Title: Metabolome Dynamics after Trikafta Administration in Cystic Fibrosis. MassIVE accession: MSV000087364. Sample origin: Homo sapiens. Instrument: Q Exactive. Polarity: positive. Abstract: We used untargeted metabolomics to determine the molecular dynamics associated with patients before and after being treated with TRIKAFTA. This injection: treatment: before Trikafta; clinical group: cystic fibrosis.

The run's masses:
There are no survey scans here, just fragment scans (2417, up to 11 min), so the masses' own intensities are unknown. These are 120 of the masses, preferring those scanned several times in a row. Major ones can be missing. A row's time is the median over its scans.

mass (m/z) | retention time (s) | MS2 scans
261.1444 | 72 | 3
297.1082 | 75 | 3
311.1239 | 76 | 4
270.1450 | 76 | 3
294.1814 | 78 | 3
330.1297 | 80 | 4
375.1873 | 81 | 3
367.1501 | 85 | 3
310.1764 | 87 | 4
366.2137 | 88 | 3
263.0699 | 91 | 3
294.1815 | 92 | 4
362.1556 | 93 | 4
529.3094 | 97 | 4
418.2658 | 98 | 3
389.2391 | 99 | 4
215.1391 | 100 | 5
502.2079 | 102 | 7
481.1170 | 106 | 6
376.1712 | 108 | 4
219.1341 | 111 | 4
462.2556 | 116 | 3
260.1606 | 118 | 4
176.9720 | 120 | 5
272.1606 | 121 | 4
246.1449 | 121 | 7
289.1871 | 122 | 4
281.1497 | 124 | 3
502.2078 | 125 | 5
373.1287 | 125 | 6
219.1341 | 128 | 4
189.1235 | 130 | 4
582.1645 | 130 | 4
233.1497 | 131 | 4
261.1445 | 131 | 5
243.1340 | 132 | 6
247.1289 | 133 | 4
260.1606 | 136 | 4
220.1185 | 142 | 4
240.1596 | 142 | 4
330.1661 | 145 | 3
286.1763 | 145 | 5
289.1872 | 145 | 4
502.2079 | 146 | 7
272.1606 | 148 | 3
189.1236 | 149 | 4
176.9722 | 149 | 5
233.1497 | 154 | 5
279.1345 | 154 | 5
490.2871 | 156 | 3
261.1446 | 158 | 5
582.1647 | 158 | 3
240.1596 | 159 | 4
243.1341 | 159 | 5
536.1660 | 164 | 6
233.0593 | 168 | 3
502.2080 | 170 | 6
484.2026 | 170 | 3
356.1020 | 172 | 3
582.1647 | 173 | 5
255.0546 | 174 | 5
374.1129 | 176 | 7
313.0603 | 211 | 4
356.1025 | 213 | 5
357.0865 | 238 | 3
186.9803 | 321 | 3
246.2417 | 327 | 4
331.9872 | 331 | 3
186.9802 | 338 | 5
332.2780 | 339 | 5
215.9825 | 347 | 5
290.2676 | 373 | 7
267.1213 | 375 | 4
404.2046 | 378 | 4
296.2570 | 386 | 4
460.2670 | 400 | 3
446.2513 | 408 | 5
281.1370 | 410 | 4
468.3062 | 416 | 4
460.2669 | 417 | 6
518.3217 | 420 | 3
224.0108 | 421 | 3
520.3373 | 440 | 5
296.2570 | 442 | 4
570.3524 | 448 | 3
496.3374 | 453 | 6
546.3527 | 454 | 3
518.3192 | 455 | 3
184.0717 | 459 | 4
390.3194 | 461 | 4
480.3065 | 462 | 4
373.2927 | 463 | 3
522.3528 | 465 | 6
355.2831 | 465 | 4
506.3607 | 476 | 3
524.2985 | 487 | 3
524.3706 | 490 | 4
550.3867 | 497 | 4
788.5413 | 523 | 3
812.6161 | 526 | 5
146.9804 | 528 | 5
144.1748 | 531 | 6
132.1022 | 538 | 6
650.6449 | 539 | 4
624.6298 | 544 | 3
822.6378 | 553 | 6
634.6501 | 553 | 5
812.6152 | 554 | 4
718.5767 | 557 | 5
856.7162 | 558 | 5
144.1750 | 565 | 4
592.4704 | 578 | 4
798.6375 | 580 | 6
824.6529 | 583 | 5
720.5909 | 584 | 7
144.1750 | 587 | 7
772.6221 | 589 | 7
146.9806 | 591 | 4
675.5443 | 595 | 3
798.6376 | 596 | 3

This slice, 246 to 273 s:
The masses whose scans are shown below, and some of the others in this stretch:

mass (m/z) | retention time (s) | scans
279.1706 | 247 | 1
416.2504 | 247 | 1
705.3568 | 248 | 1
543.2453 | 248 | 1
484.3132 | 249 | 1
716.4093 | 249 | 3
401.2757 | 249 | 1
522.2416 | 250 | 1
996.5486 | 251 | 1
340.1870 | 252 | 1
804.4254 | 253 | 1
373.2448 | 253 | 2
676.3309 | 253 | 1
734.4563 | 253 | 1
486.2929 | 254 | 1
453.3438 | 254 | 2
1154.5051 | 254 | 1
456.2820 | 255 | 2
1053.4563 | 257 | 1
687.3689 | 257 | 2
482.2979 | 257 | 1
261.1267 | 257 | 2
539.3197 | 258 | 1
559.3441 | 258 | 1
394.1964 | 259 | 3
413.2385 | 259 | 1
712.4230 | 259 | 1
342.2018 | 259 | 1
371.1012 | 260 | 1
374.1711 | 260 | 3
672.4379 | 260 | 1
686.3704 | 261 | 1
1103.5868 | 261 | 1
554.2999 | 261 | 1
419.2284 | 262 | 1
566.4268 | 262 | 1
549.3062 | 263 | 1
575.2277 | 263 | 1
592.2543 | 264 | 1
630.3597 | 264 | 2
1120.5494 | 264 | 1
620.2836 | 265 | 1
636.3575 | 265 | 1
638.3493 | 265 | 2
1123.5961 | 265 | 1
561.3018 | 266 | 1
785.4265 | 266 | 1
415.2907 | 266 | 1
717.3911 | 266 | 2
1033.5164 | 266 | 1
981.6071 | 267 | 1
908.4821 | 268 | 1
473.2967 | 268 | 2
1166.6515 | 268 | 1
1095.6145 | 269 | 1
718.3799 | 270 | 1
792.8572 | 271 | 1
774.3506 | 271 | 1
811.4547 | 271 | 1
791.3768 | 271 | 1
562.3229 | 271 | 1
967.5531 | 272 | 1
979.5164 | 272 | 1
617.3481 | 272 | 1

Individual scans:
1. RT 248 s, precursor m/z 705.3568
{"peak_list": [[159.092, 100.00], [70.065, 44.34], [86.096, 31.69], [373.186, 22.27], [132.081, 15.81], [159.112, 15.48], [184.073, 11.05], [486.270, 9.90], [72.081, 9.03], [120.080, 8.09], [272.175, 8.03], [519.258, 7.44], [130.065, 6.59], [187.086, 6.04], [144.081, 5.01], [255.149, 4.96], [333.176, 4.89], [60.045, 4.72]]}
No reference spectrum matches. No confident formula. By mass alone: 144.081 C10H10N+, 132.081 C9H10N+, 130.065 C9H8N+, 86.096 C5H12N+, 72.081 C4H10N+, 70.065 C4H8N+. Often a marker: 70.065 (proline immonium); isomers are possible.

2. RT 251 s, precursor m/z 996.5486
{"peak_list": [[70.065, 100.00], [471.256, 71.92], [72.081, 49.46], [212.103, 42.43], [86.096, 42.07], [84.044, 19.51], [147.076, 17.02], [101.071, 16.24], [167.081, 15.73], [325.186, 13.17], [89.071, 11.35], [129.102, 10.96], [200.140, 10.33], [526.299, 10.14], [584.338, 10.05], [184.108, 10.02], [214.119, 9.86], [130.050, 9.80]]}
Ion C48H74N11O12+, likely [2M+NH4]+ of C24H35N5O6; structure open. This ion alone may not settle the call. Confidence 0.87.
Annotated peaks:
  m/z 70.065 C4H8N+
  m/z 72.081 C4H10N+
  m/z 84.044 C4H6NO+
  m/z 86.096 C5H12N+
  m/z 89.071 C3H9N2O+
  m/z 101.071 C4H9N2O+
  m/z 129.102 C6H13N2O+
  m/z 130.050 C5H8NO3+
  m/z 147.076 C5H11N2O3+
  m/z 167.081 C8H11N2O2+
  m/z 184.108 C8H14N3O2+
  m/z 212.103 C9H14N3O3+
  m/z 214.119 C9H16N3O3+

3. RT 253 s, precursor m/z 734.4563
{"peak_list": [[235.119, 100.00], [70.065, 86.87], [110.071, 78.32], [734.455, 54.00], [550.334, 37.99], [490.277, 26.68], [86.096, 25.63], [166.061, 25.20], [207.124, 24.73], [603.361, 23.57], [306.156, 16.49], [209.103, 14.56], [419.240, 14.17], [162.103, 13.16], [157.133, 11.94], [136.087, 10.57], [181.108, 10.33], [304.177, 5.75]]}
Ion C35H60N9O8+, likely [M+H]+ of C35H59N9O8; structure open. Confidence 0.84.
Annotated peaks:
  m/z 70.065 C4H8N+
  m/z 86.096 C5H12N+
  m/z 110.071 C5H8N3+
  m/z 136.087 C7H10N3+
  m/z 157.133 C8H17N2O+
  m/z 162.103 C9H12N3+
  m/z 166.061 C7H8N3O2+
  m/z 734.455 precursor

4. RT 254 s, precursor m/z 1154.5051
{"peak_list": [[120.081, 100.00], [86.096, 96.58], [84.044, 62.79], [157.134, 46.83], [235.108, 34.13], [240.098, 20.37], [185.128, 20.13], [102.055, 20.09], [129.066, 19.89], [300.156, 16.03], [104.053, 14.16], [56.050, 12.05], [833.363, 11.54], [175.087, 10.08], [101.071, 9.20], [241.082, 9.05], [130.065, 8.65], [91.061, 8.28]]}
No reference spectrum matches. No confident formula. By mass alone: 130.065 C9H8N+, 120.081 C8H10N+, 102.055 C4H8NO2+, 101.071 C4H9N2O+, 86.096 C5H12N+, 84.044 C4H6NO+, 56.050 C3H6N+. Often a marker: 120.081 (phenylalanine immonium), 86.096 (leucine or isoleucine immonium), 84.044 (glutamate or glutamine fragment); isomers are possible.

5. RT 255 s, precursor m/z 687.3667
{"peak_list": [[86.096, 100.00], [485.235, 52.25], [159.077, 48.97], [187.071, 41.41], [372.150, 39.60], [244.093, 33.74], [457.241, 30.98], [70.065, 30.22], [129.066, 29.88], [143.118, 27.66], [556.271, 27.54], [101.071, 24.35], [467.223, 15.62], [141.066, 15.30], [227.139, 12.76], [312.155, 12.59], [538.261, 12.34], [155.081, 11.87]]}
Ion C34H51N6O9+, likely [M+H]+ of C34H50N6O9; structure open. Confidence 0.82. Class: Polypeptides. This scan alone may not settle the call.
Annotated peaks:
  m/z 70.065 C4H8N+
  m/z 86.096 C5H12N+
  m/z 101.071 C4H9N2O+
  m/z 129.066 C5H9N2O2+
  m/z 141.066 C6H9N2O2+
  m/z 143.118 C7H15N2O+
  m/z 155.081 C7H11N2O2+
  m/z 159.077 C6H11N2O3+
  m/z 227.139 C11H19N2O3+
  m/z 244.093 C9H14N3O5+
  m/z 312.155 C14H22N3O5+

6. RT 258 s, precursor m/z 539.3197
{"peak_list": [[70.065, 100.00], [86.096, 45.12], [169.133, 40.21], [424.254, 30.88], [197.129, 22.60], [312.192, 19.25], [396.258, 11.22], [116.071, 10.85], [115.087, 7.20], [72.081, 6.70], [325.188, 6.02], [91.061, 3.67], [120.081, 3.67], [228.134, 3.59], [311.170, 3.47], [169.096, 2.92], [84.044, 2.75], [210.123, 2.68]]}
Tentative composition C25H43N6O7+. This ion alone may not settle the call. Confidence 0.70.
Annotated peaks:
  m/z 70.065 C4H8N+
  m/z 72.081 C4H10N+
  m/z 86.096 C5H12N+
  m/z 115.087 C5H11N2O+
  m/z 116.071 C5H10NO2+
  m/z 169.133 C9H17N2O+
  m/z 197.129 C10H17N2O2+
  m/z 312.192 C15H26N3O4+
  m/z 325.188 C15H25N4O4+
  m/z 424.254 C20H34N5O5+

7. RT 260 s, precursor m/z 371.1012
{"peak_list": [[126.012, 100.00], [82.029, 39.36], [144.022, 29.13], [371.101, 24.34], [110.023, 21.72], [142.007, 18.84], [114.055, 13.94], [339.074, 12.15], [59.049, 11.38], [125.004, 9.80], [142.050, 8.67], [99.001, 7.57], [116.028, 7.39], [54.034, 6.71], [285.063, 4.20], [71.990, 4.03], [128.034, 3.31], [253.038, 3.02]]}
Tentative composition C14H19N4O6S+. Confidence 0.55.
Annotated peaks:
  m/z 54.034 C3H4N+
  m/z 59.049 C3H7O+
  m/z 71.990 C2H2NS+
  m/z 82.029 C4H4NO+
  m/z 99.001 C3H3N2S+
  m/z 110.023 C5H4NO2+
  m/z 114.055 C5H8NO2+
  m/z 116.028 C3H6N3S+
  m/z 126.012 C4H4N3S+
  m/z 142.007 C4H4N3OS+
  m/z 142.050 C6H8NO3+
  m/z 144.022 C4H6N3OS+
  m/z 339.074 C13H15N4O5S+ (loss of CH4O)
  m/z 371.101 precursor

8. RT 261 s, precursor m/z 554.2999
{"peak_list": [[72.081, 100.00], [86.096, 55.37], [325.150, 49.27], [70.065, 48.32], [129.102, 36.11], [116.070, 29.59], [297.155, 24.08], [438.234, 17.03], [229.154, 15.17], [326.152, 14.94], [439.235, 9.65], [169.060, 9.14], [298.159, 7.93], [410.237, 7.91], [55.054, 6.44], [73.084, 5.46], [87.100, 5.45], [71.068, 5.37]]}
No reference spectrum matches. No confident formula. By mass alone: 116.070 C5H10NO2+, 86.096 C5H12N+, 72.081 C4H10N+, 70.065 C4H8N+, 55.054 C4H7+. Often a marker: 86.096 (leucine or isoleucine immonium), 70.065 (proline immonium); isomers are possible.

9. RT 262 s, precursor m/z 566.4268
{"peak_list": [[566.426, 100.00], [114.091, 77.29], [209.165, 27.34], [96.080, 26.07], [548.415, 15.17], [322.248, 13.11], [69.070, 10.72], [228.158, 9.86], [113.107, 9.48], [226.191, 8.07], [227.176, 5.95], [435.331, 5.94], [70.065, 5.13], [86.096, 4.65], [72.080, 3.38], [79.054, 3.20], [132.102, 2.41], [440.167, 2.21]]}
Tentative composition C30H56N5O5+. Confidence 0.59.
Annotated peaks:
  m/z 69.070 C5H9+
  m/z 70.065 C4H8N+
  m/z 72.080 C4H10N+
  m/z 79.054 C6H7+
  m/z 86.096 C5H12N+
  m/z 96.080 C6H10N+
  m/z 113.107 C6H13N2+
  m/z 114.091 C6H12NO+
  m/z 209.165 C12H21N2O+
  m/z 226.191 C12H24N3O+
  m/z 227.176 C12H23N2O2+
  m/z 322.248 C18H32N3O2+
  m/z 435.331 C24H43N4O3+
  m/z 548.415 C30H54N5O4+ (loss of H2O)
  m/z 566.426 precursor
Possible structures for C30H55N5O5 [M+H]+ (probability):
  0.48 O=C1CCCCCNC(=O)CCCCCNC(=O)CCCCCNC(=O)CCCCCNC(=O)CCCCCN1
  0.52 not listed

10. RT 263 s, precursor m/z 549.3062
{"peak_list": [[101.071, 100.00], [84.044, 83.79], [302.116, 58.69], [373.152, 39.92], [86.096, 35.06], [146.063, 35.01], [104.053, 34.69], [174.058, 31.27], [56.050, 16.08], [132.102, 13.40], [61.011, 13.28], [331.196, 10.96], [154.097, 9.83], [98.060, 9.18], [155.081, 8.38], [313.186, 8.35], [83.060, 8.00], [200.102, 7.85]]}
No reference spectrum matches. No confident formula. By mass alone: 101.071 C4H9N2O+, 86.096 C5H12N+, 84.044 C4H6NO+, 83.060 C4H7N2+, 56.050 C3H6N+. Often a marker: 86.096 (leucine or isoleucine immonium), 84.044 (glutamate or glutamine fragment); isomers are possible.

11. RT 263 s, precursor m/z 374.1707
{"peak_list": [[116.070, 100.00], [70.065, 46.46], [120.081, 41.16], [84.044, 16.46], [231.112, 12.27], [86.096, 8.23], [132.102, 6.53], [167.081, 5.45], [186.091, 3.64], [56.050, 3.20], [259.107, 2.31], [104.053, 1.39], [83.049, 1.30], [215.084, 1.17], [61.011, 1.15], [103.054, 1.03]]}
[M+H]+ of C19H23N3O5; a weak lead is O=C1CCC(C(=O)NC(Cc2ccccc2)C(=O)N2CCCC2C(=O)O)N1 or something close to it. Confidence 0.61.
Annotated peaks:
  m/z 70.065 C4H8N+
  m/z 84.044 C4H6NO+
  m/z 86.096 C5H12N+
  m/z 116.070 C5H10NO2+
  m/z 120.081 C8H10N+
  m/z 132.102 C6H14NO2+
  m/z 167.081 C8H11N2O2+
  m/z 231.112 C13H15N2O2+

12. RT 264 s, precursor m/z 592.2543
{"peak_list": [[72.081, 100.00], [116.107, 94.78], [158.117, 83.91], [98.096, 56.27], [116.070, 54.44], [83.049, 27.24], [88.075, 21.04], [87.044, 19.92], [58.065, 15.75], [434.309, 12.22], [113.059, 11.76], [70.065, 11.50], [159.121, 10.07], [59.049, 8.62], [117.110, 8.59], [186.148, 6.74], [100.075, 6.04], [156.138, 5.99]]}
Tentative composition C26H38N7O7S+. This ion alone may not settle the call. Confidence 0.88.
Annotated peaks:
  m/z 58.065 C3H8N+
  m/z 59.049 C3H7O+
  m/z 70.065 C4H8N+
  m/z 72.081 C4H10N+
  m/z 83.049 C5H7O+
  m/z 87.044 C4H7O2+
  m/z 88.075 C4H10NO+
  m/z 98.096 C6H12N+
  m/z 100.075 C5H10NO+
  m/z 113.059 C6H9O2+
  m/z 116.070 C5H10NO2+
  m/z 116.107 C6H14NO+
  m/z 156.138 C9H18NO+
  m/z 158.117 C8H16NO2+
  m/z 186.148 C10H20NO2+

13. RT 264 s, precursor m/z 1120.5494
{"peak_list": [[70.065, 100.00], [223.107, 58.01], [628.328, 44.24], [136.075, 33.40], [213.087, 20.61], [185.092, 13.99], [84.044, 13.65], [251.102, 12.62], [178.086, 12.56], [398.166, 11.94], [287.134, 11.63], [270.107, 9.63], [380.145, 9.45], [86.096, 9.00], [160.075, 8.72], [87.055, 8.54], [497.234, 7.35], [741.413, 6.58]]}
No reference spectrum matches. No confident formula. By mass alone: 87.055 C3H7N2O+, 86.096 C5H12N+, 84.044 C4H6NO+, 70.065 C4H8N+. Often a marker: 70.065 (proline immonium); isomers are possible.

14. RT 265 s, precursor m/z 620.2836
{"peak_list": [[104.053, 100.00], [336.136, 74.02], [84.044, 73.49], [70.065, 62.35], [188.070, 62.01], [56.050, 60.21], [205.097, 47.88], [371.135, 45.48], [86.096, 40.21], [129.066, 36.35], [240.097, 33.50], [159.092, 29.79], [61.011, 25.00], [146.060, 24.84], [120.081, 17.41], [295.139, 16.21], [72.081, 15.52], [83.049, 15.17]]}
Tentative composition C28H42N7O7S+. Confidence 0.69.
Annotated peaks:
  m/z 56.050 C3H6N+
  m/z 61.011 C2H5S+
  m/z 70.065 C4H8N+
  m/z 72.081 C4H10N+
  m/z 83.049 C5H7O+
  m/z 84.044 C4H6NO+
  m/z 86.096 C5H12N+
  m/z 104.053 C4H10NS+
  m/z 120.081 C8H10N+
  m/z 129.066 C5H9N2O2+
  m/z 146.060 C9H8NO+
  m/z 159.092 C10H11N2+
  m/z 205.097 C11H13N2O2+
  m/z 295.139 C13H19N4O4+

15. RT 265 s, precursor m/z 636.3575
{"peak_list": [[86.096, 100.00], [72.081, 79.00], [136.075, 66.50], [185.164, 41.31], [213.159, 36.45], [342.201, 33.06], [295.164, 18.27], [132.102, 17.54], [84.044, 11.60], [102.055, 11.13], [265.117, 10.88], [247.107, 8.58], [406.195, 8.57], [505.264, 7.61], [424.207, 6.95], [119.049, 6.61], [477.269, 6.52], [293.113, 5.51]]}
Ion C31H50N5O9+, likely [M+H]+ of C31H49N5O9; structure open. Confidence 0.80.
Annotated peaks:
  m/z 72.081 C4H10N+
  m/z 84.044 C4H6NO+
  m/z 86.096 C5H12N+
  m/z 102.055 C4H8NO2+
  m/z 119.049 C8H7O+
  m/z 132.102 C6H14NO2+
  m/z 136.075 C8H10NO+
  m/z 185.164 C10H21N2O+
  m/z 213.159 C11H21N2O2+
  m/z 247.107 C13H15N2O3+
  m/z 265.117 C13H17N2O4+
  m/z 293.113 C14H17N2O5+
  m/z 295.164 C15H23N2O4+
  m/z 424.207 C20H30N3O7+
  m/z 477.269 C24H37N4O6+
  m/z 505.264 C25H37N4O7+

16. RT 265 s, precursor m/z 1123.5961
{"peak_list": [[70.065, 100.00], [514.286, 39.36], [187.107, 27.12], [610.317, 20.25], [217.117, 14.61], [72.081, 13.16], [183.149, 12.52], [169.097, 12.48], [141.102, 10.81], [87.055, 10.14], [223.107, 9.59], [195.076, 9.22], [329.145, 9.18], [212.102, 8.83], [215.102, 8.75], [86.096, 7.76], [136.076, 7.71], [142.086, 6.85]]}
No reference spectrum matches. No confident formula. By mass alone: 87.055 C3H7N2O+, 86.096 C5H12N+, 72.081 C4H10N+, 70.065 C4H8N+. Often a marker: 70.065 (proline immonium); isomers are possible.

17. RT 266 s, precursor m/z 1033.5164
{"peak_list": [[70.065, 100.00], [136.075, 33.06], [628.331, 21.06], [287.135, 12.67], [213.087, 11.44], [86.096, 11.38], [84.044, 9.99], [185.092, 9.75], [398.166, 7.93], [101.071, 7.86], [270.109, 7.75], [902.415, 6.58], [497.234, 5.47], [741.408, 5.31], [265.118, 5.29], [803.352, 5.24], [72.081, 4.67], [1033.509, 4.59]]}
Ion C47H73N10O16+, likely [M+H]+ of C47H72N10O16; structure open. Confidence 0.88.
Annotated peaks:
  m/z 70.065 C4H8N+
  m/z 72.081 C4H10N+
  m/z 84.044 C4H6NO+
  m/z 86.096 C5H12N+
  m/z 101.071 C4H9N2O+
  m/z 136.075 C8H10NO+
  m/z 185.092 C8H13N2O3+
  m/z 902.415 C42H60N7O15+
  m/z 1033.509 precursor

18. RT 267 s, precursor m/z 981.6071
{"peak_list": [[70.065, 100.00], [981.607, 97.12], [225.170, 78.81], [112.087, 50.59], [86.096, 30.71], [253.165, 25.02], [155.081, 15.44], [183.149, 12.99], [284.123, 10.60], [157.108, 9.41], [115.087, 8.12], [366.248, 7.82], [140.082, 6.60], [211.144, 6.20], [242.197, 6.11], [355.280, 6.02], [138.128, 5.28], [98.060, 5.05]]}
Tentative composition C45H81N12O12+. Confidence 0.88.
Annotated peaks:
  m/z 70.065 C4H8N+
  m/z 86.096 C5H12N+
  m/z 98.060 C5H8NO+
  m/z 112.087 C5H10N3+
  m/z 115.087 C5H11N2O+
  m/z 138.128 C9H16N+
  m/z 140.082 C6H10N3O+
  m/z 155.081 C7H11N2O2+
  m/z 157.108 C6H13N4O+
  m/z 183.149 C10H19N2O+
  m/z 211.144 C11H19N2O2+
  m/z 225.170 C11H21N4O+
  m/z 242.197 C11H24N5O+
  m/z 981.607 precursor

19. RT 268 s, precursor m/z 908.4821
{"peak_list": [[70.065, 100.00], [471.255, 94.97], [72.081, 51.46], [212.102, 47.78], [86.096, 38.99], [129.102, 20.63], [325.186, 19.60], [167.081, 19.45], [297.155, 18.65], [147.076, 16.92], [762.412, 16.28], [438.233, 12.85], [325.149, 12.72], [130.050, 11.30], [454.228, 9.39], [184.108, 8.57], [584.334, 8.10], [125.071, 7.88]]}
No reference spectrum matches. No confident formula. By mass alone: 130.050 C5H8NO3+, 86.096 C5H12N+, 72.081 C4H10N+, 70.065 C4H8N+. Often a marker: 86.096 (leucine or isoleucine immonium), 70.065 (proline immonium); isomers are possible.

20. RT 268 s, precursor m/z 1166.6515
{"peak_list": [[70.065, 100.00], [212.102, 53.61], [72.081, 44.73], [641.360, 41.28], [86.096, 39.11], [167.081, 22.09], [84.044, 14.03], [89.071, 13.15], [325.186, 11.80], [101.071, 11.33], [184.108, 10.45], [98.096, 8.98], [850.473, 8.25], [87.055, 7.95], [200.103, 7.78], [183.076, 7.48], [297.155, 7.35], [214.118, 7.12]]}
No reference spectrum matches. No confident formula. By mass alone: 101.071 C4H9N2O+, 98.096 C6H12N+, 89.071 C3H9N2O+, 87.055 C3H7N2O+, 86.096 C5H12N+, 84.044 C4H6NO+, 72.081 C4H10N+, 70.065 C4H8N+. Often a marker: 86.096 (leucine or isoleucine immonium), 70.065 (proline immonium); isomers are possible.

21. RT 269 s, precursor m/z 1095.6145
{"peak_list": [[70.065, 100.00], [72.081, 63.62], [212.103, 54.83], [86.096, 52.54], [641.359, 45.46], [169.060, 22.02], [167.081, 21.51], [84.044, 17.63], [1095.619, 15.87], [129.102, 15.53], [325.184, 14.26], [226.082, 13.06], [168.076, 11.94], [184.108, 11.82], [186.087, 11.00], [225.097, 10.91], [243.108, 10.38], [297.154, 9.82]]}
Tentative composition C48H83N14O15+. Confidence 0.69. Class: Polypeptides.
Annotated peaks:
  m/z 70.065 C4H8N+
  m/z 72.081 C4H10N+
  m/z 84.044 C4H6NO+
  m/z 86.096 C5H12N+
  m/z 129.102 C6H13N2O+
  m/z 167.081 C8H11N2O2+
  m/z 168.076 C7H10N3O2+
  m/z 169.060 C7H9N2O3+
  m/z 184.108 C8H14N3O2+
  m/z 186.087 C7H12N3O3+
  m/z 212.103 C9H14N3O3+
  m/z 1095.619 precursor

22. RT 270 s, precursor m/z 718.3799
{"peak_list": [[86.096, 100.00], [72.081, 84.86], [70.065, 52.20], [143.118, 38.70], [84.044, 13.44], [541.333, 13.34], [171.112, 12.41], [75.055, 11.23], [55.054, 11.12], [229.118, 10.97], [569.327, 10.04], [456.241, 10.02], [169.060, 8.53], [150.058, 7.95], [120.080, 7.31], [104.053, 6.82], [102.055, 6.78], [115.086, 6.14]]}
Tentative composition C34H52N7O10+. This scan alone may not settle the call. Confidence 0.67.
Annotated peaks:
  m/z 55.054 C4H7+
  m/z 70.065 C4H8N+
  m/z 72.081 C4H10N+
  m/z 75.055 C2H7N2O+
  m/z 84.044 C4H6NO+
  m/z 86.096 C5H12N+
  m/z 102.055 C4H8NO2+
  m/z 115.086 C5H11N2O+
  m/z 120.080 C8H10N+
  m/z 143.118 C7H15N2O+
  m/z 169.060 C7H9N2O3+
  m/z 171.112 C8H15N2O2+

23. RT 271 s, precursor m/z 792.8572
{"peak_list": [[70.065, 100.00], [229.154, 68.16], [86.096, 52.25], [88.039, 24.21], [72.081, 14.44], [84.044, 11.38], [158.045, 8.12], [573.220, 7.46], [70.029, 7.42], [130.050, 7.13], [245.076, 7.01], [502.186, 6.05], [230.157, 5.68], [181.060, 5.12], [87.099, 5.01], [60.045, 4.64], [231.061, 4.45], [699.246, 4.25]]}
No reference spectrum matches. No confident formula. By mass alone: 130.050 C5H8NO3+, 88.039 C3H6NO2+, 86.096 C5H12N+, 84.044 C4H6NO+, 72.081 C4H10N+, 70.065 C4H8N+, 70.029 C3H4NO+. Often a marker: 86.096 (leucine or isoleucine immonium), 70.065 (proline immonium); isomers are possible.

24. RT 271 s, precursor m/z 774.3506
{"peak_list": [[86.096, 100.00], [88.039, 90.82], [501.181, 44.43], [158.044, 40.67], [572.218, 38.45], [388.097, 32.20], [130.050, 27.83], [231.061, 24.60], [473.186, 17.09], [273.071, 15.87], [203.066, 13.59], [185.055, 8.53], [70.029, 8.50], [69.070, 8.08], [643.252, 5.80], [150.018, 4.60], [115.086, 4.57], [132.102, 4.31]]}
Ion C32H52N7O15+, likely [M+H]+ of C32H51N7O15; structure open. Confidence 0.87.
Annotated peaks:
  m/z 69.070 C5H9+
  m/z 70.029 C3H4NO+
  m/z 86.096 C5H12N+
  m/z 88.039 C3H6NO2+
  m/z 115.086 C5H11N2O+
  m/z 130.050 C5H8NO3+
  m/z 132.102 C6H14NO2+
  m/z 150.018 C7H4NO3+
  m/z 158.044 C6H8NO4+
  m/z 185.055 C7H9N2O4+
  m/z 643.252 C26H39N6O13+

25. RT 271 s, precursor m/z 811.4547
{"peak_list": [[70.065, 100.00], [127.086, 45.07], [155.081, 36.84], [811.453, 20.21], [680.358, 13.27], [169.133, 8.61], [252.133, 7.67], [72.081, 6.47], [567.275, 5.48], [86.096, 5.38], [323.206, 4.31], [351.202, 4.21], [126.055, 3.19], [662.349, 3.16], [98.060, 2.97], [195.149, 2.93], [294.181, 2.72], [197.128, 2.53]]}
Tentative composition C37H63N8O12+. Confidence 0.65.
Annotated peaks:
  m/z 70.065 C4H8N+
  m/z 72.081 C4H10N+
  m/z 86.096 C5H12N+
  m/z 127.086 C6H11N2O+
  m/z 155.081 C7H11N2O2+
  m/z 169.133 C9H17N2O+
  m/z 252.133 C12H18N3O3+
  m/z 811.453 precursor

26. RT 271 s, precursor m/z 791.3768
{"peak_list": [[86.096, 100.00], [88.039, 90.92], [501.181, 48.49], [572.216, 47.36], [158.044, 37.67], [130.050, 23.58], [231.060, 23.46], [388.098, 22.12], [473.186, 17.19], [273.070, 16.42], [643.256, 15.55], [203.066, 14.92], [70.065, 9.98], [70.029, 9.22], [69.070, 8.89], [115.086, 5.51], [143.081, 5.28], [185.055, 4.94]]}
Elutes with scan 24, and together they fit one molecule, C32H51N7O15, as [M+H]+ there and [M+NH4]+ here. That would make the ion C32H55N8O15+.
Annotated peaks:
  m/z 69.070 C5H9+
  m/z 70.029 C3H4NO+
  m/z 70.065 C4H8N+
  m/z 86.096 C5H12N+
  m/z 88.039 C3H6NO2+
  m/z 115.086 C5H11N2O+
  m/z 130.050 C5H8NO3+
  m/z 143.081 C6H11N2O2+
  m/z 158.044 C6H8NO4+
  m/z 203.066 C7H11N2O5+

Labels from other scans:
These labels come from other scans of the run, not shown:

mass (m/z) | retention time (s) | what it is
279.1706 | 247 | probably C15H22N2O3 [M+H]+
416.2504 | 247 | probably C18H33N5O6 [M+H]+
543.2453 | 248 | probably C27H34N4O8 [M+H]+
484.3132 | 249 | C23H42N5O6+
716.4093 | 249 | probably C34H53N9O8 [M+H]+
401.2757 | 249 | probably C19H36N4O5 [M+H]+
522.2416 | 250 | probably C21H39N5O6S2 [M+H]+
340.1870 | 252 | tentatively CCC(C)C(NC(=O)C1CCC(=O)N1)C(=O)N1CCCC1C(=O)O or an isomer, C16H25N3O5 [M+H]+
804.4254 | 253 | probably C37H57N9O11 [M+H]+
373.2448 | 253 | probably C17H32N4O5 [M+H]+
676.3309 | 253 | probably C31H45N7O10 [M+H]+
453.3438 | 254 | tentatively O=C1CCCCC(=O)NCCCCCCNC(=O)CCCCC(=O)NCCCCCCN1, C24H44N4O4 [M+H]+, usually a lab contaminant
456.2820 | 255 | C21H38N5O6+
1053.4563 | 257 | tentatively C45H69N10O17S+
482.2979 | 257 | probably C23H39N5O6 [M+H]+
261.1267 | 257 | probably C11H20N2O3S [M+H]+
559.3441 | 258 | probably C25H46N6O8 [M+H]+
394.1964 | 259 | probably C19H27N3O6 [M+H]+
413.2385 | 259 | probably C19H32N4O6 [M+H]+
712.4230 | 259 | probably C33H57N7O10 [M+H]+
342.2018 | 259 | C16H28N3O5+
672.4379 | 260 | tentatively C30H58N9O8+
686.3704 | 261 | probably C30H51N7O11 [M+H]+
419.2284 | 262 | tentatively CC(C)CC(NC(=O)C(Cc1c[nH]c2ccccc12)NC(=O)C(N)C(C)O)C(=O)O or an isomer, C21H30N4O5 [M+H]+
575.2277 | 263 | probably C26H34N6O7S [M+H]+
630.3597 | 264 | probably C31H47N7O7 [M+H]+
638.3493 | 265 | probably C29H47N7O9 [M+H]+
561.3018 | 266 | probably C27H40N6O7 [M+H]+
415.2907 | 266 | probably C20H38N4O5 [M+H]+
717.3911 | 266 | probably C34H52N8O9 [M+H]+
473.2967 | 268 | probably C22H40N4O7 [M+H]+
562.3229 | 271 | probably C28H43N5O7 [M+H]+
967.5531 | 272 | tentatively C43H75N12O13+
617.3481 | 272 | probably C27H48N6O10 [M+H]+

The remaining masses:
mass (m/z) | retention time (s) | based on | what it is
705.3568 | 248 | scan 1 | unknown
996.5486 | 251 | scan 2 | probably C24H35N5O6 [2M+NH4]+
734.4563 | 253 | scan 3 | probably C35H59N9O8 [M+H]+
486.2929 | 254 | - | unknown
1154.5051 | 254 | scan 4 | unknown
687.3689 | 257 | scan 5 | probably C34H50N6O9 [M+H]+
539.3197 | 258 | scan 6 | tentatively C25H43N6O7+
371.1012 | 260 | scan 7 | tentatively C14H19N4O6S+
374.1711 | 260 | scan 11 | tentatively O=C1CCC(C(=O)NC(Cc2ccccc2)C(=O)N2CCCC2C(=O)O)N1 or an isomer, C19H23N3O5 [M+H]+
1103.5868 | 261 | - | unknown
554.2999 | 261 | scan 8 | unknown
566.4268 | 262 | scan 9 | tentatively C30H56N5O5+
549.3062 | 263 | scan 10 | unknown
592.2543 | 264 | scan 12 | tentatively C26H38N7O7S+
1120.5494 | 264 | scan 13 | unknown
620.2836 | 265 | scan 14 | tentatively C28H42N7O7S+
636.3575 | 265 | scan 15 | probably C31H49N5O9 [M+H]+
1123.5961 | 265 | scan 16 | unknown
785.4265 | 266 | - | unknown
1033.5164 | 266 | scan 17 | probably C47H72N10O16 [M+H]+
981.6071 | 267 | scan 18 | tentatively C45H81N12O12+
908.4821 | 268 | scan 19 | unknown
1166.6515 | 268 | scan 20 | unknown
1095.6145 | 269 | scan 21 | tentatively C48H83N14O15+
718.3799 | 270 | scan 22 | tentatively C34H52N7O10+
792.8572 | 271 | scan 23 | unknown
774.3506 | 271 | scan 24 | probably C32H51N7O15 [M+H]+
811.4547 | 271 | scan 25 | tentatively C37H63N8O12+
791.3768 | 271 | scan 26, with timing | probably [M+NH4]+ of the molecule that gives 774.3506 (C32H51N7O15)
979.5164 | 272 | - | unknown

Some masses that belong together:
- At 271 s, 2 masses probably come from one molecule, C32H51N7O15: 774.3506 [M+H]+ and 791.3768 [M+NH4]+.